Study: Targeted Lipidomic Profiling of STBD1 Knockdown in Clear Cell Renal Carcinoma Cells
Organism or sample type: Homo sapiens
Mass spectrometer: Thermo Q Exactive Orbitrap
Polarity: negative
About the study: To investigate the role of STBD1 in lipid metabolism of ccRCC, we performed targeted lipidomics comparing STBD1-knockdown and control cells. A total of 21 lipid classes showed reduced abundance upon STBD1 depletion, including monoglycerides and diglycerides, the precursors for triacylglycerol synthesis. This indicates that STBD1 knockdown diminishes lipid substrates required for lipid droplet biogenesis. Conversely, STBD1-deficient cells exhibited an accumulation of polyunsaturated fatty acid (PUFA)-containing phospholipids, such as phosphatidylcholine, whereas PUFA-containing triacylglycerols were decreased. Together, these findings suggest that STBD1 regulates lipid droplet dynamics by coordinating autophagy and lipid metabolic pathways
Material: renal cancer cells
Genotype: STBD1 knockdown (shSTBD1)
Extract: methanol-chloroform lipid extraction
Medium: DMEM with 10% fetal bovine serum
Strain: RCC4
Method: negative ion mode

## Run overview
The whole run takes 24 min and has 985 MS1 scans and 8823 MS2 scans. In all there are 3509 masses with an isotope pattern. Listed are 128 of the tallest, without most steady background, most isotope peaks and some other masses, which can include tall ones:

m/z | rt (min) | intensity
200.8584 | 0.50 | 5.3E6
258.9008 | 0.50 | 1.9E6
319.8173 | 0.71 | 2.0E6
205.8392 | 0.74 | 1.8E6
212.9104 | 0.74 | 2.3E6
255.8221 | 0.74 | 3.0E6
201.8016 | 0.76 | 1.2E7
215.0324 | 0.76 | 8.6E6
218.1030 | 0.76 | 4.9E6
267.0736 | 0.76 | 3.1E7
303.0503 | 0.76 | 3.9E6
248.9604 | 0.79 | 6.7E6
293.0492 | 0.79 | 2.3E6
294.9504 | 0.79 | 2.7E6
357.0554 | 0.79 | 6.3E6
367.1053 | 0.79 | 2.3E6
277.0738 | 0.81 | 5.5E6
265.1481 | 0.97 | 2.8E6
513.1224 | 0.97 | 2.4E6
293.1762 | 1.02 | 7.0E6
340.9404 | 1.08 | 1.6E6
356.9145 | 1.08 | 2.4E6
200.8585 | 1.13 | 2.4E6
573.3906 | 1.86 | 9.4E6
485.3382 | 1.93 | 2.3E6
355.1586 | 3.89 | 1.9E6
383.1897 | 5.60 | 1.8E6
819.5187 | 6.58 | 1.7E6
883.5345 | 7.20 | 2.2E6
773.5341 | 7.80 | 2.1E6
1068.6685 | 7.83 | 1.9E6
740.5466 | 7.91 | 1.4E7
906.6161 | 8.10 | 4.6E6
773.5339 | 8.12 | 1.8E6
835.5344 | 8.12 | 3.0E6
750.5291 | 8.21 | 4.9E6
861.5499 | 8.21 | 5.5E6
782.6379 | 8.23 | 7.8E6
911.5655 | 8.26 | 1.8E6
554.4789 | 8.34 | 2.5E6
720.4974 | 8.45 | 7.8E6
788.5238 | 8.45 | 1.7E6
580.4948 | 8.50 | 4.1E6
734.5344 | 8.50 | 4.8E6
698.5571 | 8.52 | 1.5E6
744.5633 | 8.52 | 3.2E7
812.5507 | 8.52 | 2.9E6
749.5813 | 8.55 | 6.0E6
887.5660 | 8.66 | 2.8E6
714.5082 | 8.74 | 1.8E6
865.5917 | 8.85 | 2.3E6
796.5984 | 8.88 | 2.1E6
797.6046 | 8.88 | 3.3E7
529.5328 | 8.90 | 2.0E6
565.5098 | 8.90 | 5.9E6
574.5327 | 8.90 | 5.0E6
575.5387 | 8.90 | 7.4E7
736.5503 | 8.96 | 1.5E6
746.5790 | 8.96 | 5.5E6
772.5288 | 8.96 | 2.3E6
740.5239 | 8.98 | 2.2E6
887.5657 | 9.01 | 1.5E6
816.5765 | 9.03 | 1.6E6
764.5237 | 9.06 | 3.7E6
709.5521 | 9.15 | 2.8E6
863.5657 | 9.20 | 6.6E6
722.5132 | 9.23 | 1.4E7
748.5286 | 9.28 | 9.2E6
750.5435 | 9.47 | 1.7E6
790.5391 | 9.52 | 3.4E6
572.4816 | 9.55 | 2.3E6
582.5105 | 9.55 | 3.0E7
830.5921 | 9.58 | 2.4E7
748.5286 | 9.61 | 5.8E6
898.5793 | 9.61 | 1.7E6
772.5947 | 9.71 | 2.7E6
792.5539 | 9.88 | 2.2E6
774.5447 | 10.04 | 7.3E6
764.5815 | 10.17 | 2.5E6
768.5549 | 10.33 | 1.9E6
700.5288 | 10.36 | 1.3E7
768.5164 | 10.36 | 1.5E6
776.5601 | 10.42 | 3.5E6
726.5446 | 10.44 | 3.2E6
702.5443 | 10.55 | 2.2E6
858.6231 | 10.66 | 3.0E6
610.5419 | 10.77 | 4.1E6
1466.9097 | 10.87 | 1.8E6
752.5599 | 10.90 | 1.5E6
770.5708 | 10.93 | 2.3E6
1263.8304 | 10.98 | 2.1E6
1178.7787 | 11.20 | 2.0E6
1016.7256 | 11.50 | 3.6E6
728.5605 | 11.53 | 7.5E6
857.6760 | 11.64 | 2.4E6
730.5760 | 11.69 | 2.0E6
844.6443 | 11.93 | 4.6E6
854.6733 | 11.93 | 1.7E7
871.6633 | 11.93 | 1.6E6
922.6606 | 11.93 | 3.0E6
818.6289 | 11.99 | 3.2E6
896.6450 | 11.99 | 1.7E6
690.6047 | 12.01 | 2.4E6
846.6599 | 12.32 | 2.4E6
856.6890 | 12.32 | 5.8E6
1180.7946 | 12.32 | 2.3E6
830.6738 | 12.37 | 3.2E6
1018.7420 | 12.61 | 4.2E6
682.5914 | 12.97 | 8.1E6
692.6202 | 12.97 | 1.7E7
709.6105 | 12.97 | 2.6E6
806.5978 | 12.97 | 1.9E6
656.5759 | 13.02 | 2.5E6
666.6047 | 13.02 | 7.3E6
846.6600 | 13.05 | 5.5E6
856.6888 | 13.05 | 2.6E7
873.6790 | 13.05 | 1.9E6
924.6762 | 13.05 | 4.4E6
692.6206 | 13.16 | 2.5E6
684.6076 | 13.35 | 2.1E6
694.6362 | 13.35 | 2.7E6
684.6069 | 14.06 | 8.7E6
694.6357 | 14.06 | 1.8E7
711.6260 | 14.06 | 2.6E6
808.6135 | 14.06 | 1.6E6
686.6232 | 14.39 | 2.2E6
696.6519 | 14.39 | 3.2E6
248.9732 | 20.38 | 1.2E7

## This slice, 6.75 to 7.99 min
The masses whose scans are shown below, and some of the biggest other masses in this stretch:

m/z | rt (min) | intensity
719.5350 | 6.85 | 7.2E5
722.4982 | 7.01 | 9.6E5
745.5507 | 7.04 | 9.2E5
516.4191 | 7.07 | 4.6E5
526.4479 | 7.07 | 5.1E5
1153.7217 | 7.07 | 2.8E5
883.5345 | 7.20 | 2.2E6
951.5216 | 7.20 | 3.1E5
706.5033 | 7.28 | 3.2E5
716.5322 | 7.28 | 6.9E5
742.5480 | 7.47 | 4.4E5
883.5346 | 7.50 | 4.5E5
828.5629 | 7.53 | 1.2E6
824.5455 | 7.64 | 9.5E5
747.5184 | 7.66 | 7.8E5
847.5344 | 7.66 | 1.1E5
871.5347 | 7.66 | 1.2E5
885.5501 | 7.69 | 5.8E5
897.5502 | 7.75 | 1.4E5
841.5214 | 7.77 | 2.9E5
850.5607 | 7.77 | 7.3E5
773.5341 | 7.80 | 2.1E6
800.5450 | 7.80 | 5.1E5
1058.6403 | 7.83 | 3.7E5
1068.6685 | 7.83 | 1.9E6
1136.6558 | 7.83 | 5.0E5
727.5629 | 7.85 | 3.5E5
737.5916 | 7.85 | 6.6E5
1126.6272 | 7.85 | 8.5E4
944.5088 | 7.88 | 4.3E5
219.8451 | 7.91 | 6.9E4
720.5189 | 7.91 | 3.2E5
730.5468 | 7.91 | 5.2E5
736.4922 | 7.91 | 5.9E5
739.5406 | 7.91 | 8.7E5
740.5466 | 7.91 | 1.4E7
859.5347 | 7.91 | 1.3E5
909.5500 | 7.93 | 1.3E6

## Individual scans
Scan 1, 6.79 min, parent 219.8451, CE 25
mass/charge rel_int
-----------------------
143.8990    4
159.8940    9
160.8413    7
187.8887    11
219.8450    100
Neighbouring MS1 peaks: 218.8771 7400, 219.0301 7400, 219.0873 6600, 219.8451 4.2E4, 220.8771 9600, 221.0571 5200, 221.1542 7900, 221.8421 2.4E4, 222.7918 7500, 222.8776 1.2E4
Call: Likely inorganic or metal-containing ion. Estimated probability 0.80.

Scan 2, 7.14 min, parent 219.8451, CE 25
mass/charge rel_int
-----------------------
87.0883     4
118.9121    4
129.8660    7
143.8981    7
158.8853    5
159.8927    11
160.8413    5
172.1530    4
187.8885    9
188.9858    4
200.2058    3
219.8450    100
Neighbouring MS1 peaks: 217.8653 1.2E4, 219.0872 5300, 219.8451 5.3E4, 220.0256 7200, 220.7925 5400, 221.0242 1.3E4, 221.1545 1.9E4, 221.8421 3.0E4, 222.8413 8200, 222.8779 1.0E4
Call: Likely inorganic or metal-containing ion. Estimated probability 0.80.

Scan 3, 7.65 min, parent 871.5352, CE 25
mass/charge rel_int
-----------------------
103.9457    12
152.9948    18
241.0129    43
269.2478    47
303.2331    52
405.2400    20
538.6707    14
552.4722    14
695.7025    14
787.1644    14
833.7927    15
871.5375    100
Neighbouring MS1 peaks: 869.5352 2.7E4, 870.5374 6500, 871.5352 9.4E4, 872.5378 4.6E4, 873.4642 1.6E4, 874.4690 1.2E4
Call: Level 3: PI 17:0_20:4 | C46H81O13P | [M-H]-.
Assigned peaks: 871.5375 precursor; 405.2400 C20H38O6P-; 303.2331 C20H31O2-; 269.2478 C17H33O2-; 152.9948 C3H6O5P-

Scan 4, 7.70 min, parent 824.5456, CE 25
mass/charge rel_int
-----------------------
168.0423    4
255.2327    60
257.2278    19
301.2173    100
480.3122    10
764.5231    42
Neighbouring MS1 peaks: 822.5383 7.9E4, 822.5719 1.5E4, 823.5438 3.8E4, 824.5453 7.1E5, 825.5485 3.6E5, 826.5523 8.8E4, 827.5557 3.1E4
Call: [M+HCOO]- of PC 16:0_20:5, C44H78NO8P (rule-based lipid annotation).
Assigned peaks: 764.5231 C43H75NO8P- (loss of C2H4O2); 301.2173 C20H29O2-; 257.2278 C19H29-; 255.2327 C16H31O2-; 168.0423 C4H11NO4P-

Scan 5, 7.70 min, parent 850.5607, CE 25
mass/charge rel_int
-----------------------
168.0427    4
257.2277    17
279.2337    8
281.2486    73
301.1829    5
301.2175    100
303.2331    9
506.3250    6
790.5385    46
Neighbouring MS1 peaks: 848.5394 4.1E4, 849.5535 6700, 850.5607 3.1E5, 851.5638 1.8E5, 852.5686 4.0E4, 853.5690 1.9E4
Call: The fragments point to phosphatidylcholine: PC 18:1_20:5, C46H80NO8P, [M+HCOO]-.
Assigned peaks: 790.5385 C45H77NO8P- (loss of C2H4O2); 506.3250 C25H49NO7P-; 303.2331 C20H31O2-; 301.2175 C20H29O2-; 281.2486 C18H33O2-; 279.2337 C18H31O2-; 257.2277 C19H29-; 168.0427 C4H11NO4P-

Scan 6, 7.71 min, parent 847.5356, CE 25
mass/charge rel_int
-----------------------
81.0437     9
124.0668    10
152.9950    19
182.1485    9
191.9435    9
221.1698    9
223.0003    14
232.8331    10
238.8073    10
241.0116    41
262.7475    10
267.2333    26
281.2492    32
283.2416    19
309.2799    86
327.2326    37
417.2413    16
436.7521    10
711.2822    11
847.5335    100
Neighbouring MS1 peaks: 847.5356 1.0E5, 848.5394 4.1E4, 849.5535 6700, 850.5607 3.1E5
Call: Lipid: PI 17:1_18:1 (C44H81O13P, [M-H]-).
Assigned peaks: 847.5335 precursor; 417.2413 C21H38O6P-; 327.2326 C22H31O2-; 309.2799 C20H37O2-; 281.2492 C18H33O2-; 267.2333 C17H31O2-; 241.0116 C6H10O8P-; 223.0003 C6H8O7P-; 152.9950 C3H6O5P-

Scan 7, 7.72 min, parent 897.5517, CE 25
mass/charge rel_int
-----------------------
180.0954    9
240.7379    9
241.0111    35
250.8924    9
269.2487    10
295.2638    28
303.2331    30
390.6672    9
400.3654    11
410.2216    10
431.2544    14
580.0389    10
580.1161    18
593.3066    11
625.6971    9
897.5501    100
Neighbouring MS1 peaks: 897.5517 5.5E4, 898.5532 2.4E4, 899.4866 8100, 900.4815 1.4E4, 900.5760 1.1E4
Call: PI 19:1_20:4, C48H83O13P, [M-H]-; phosphatidylinositol by its class-specific fragments.
Assigned peaks: 897.5501 precursor; 410.2216 C22H35O5P-•; 303.2331 C20H31O2-; 295.2638 C19H35O2-; 269.2487 C17H33O2-; 241.0111 C6H10O8P-

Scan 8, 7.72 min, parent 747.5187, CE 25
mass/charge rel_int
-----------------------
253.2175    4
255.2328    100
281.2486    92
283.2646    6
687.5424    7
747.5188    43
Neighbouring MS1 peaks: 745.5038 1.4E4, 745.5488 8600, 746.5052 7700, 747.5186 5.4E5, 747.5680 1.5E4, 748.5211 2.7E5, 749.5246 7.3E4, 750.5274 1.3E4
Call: [M-H]- of PG 16:0_18:1, C40H77O10P (rule-based lipid annotation).
Assigned peaks: 747.5188 precursor; 283.2646 C18H35O2-; 281.2486 C18H33O2-; 255.2328 C16H31O2-; 253.2175 C16H29O2-

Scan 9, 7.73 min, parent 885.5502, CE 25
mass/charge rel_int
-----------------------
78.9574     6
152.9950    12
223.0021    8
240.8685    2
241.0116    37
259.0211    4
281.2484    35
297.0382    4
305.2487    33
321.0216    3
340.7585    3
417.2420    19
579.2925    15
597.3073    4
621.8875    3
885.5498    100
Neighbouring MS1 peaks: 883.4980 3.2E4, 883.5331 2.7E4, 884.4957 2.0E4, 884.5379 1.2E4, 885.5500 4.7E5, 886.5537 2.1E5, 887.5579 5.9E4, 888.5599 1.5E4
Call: [M-H]- of PI 18:1_20:3, C47H83O13P (rule-based lipid annotation).
Assigned peaks: 885.5498 precursor; 579.2925 C27H48O11P-; 417.2420 C21H38O6P-; 305.2487 C20H33O2-; 297.0382 C9H14O9P-; 281.2484 C18H33O2-; 241.0116 C6H10O8P-; 223.0021 C6H8O7P-; 152.9950 C3H6O5P-

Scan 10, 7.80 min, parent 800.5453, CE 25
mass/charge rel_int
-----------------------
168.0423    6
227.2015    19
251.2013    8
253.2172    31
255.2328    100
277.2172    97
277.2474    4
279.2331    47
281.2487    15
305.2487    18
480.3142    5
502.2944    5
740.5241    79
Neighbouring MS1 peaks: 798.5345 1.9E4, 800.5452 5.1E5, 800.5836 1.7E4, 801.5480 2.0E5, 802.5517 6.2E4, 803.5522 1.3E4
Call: [M+HCOO]- of PC 16:0_18:3, C42H78NO8P (rule-based lipid annotation). Chain lengths come from the fragments; sn-positions and double-bond positions are open.
Assigned peaks: 740.5241 C41H75NO8P- (loss of C2H4O2); 502.2944 C25H45NO7P-; 305.2487 C20H33O2-; 281.2487 C18H33O2-; 279.2331 C18H31O2-; 277.2172 C18H29O2-; 255.2328 C16H31O2-; 253.2172 C16H29O2-; 251.2013 C16H27O2-; 227.2015 C14H27O2-; 168.0423 C4H11NO4P-

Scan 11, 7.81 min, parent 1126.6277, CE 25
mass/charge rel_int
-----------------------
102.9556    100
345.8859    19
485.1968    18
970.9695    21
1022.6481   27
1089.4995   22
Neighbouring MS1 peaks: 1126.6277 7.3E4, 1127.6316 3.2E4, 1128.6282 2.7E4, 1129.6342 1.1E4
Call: Ion formula probably C53H98ClNNaO20-. This ion alone may not settle the call.

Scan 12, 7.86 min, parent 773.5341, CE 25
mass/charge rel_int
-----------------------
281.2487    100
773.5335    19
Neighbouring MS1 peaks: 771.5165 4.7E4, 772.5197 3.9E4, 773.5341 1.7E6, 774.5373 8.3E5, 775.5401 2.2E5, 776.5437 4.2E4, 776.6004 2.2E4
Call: Level 3: PG 18:1_18:1 | C42H79O10P | [M-H]-.
Assigned peaks: 773.5335 precursor; 281.2487 C18H33O2-

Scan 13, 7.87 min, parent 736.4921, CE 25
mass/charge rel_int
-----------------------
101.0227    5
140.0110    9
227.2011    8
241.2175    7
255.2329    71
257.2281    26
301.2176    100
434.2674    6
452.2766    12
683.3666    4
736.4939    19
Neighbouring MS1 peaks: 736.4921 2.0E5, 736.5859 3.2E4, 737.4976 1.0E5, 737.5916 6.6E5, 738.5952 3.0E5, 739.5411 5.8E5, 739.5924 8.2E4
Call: PE 16:0_20:5, C41H72NO8P, [M-H]-; phosphatidylethanolamine by its class-specific fragments.
Assigned peaks: 736.4939 precursor; 434.2674 C21H41NO6P-; 301.2176 C20H29O2-; 257.2281 C19H29-; 255.2329 C16H31O2-; 241.2175 C15H29O2-; 227.2011 C14H27O2-; 140.0110 C2H7NO4P-

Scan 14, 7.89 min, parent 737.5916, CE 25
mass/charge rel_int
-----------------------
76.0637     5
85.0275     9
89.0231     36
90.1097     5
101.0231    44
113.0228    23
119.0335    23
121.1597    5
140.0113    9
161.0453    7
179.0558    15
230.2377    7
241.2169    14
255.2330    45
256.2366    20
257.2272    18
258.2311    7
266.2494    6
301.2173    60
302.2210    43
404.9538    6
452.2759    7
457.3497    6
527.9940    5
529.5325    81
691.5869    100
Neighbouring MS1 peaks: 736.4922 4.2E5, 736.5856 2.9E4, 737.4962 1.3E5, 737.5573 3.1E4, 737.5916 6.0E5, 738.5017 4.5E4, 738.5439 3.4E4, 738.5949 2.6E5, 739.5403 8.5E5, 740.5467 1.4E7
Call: Losses from the precursor: CH2O2 to 691.5869. Formula: undetermined. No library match.

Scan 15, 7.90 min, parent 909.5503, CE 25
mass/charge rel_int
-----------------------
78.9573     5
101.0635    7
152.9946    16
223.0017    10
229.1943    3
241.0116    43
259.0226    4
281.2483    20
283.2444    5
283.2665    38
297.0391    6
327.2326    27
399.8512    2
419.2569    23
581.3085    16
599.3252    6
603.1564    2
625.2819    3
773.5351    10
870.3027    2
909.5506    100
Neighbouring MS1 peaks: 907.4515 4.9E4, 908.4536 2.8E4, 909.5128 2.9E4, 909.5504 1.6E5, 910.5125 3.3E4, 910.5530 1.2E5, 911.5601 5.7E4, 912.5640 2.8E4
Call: [M-H]- of C49H83O13P. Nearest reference: PI 40:6; the fit is partial. (phosphatidylinositol).
Assigned peaks: 909.5506 precursor; 581.3085 C27H50O11P-; 419.2569 C21H40O6P-; 327.2326 C22H31O2-; 259.0226 C6H12O9P-; 241.0116 C6H10O8P-; 223.0017 C6H8O7P-

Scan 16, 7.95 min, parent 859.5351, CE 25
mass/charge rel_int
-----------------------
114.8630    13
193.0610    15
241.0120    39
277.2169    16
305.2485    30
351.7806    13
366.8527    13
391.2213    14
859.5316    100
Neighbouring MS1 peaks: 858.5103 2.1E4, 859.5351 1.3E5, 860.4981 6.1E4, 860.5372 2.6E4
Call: Likely formula C45H81O13P ([M-H]-, ion C45H80O13P-). Estimated probability 0.89. Class: Glycerophospholipids.
Assigned peaks: 859.5316 precursor; 305.2485 C20H33O2-; 277.2169 C18H29O2-; 241.0120 C6H10O8P-

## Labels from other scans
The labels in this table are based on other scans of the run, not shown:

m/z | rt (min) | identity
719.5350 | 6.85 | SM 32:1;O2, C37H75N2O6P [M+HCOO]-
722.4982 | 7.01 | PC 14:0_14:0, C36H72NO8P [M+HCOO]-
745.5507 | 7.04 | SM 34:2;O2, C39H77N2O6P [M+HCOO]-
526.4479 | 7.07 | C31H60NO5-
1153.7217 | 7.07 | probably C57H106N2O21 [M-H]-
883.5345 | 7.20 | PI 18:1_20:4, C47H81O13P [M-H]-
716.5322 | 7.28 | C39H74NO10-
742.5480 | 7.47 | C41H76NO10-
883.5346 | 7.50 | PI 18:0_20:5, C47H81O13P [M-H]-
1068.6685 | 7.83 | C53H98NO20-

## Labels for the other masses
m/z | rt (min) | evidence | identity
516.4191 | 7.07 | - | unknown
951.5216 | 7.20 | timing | probably [M-H+HCOONa]- of the molecule that gives 883.5345 (PI 18:1_20:4)
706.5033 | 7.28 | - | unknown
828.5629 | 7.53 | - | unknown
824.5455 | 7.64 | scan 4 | PC 16:0_20:5, C44H78NO8P [M+HCOO]-
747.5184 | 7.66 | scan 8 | PG 16:0_18:1 or its isomer BMP, C40H77O10P [M-H]-
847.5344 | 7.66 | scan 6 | PI 17:1_18:1, C44H81O13P [M-H]-
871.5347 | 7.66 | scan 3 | PI 17:0_20:4, C46H81O13P [M-H]-
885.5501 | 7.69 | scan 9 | PI 18:1_20:3, C47H83O13P [M-H]-
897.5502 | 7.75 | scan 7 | PI 19:1_20:4, C48H83O13P [M-H]-
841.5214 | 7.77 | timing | probably [M-H+HCOONa]- of the molecule that gives 773.5341 (PG 18:1_18:1 or its isomer BMP)
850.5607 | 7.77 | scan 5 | PC 18:1_20:5, C46H80NO8P [M+HCOO]-
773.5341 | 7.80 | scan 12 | PG 18:1_18:1 or its isomer BMP, C42H79O10P [M-H]-
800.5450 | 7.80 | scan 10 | PC 16:0_18:3, C42H78NO8P [M+HCOO]-
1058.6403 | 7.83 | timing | probably [M+Cl]- of the molecule that gives 1068.6685 (C52H97NO18)
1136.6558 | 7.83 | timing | probably [M+HCOO+HCOONa]- of the molecule that gives 1068.6685 (C52H97NO18)
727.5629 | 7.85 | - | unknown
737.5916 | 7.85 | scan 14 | unknown
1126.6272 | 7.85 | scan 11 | tentatively C53H98ClNNaO20-
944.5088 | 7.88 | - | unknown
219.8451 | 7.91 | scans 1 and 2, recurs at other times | probably an inorganic or metal-containing ion (perhaps background, or a peak's tail)
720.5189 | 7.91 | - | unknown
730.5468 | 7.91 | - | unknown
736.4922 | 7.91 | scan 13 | PE 16:0_20:5, C41H72NO8P [M-H]-
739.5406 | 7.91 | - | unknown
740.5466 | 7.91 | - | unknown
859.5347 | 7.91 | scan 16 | probably C45H81O13P [M-H]-
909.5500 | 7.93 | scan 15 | tentatively PI 40:6 or an isomer, C49H83O13P [M-H]-

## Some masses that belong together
- At 7.20 min, 2 masses probably come from one molecule, PI 18:1_20:4 (C47H81O13P): 883.5345 [M-H]- and 951.5216 [M-H+HCOONa]-.
- At 7.80 min, 2 masses probably come from one molecule, PG 18:1_18:1 or its isomer BMP (C42H79O10P): 773.5341 [M-H]- and 841.5214 [M-H+HCOONa]-.
- At 7.83 min, 3 masses probably come from one molecule, C52H97NO18: 1068.6685 [M+HCOO]-, 1058.6403 [M+Cl]- and 1136.6558 [M+HCOO+HCOONa]-.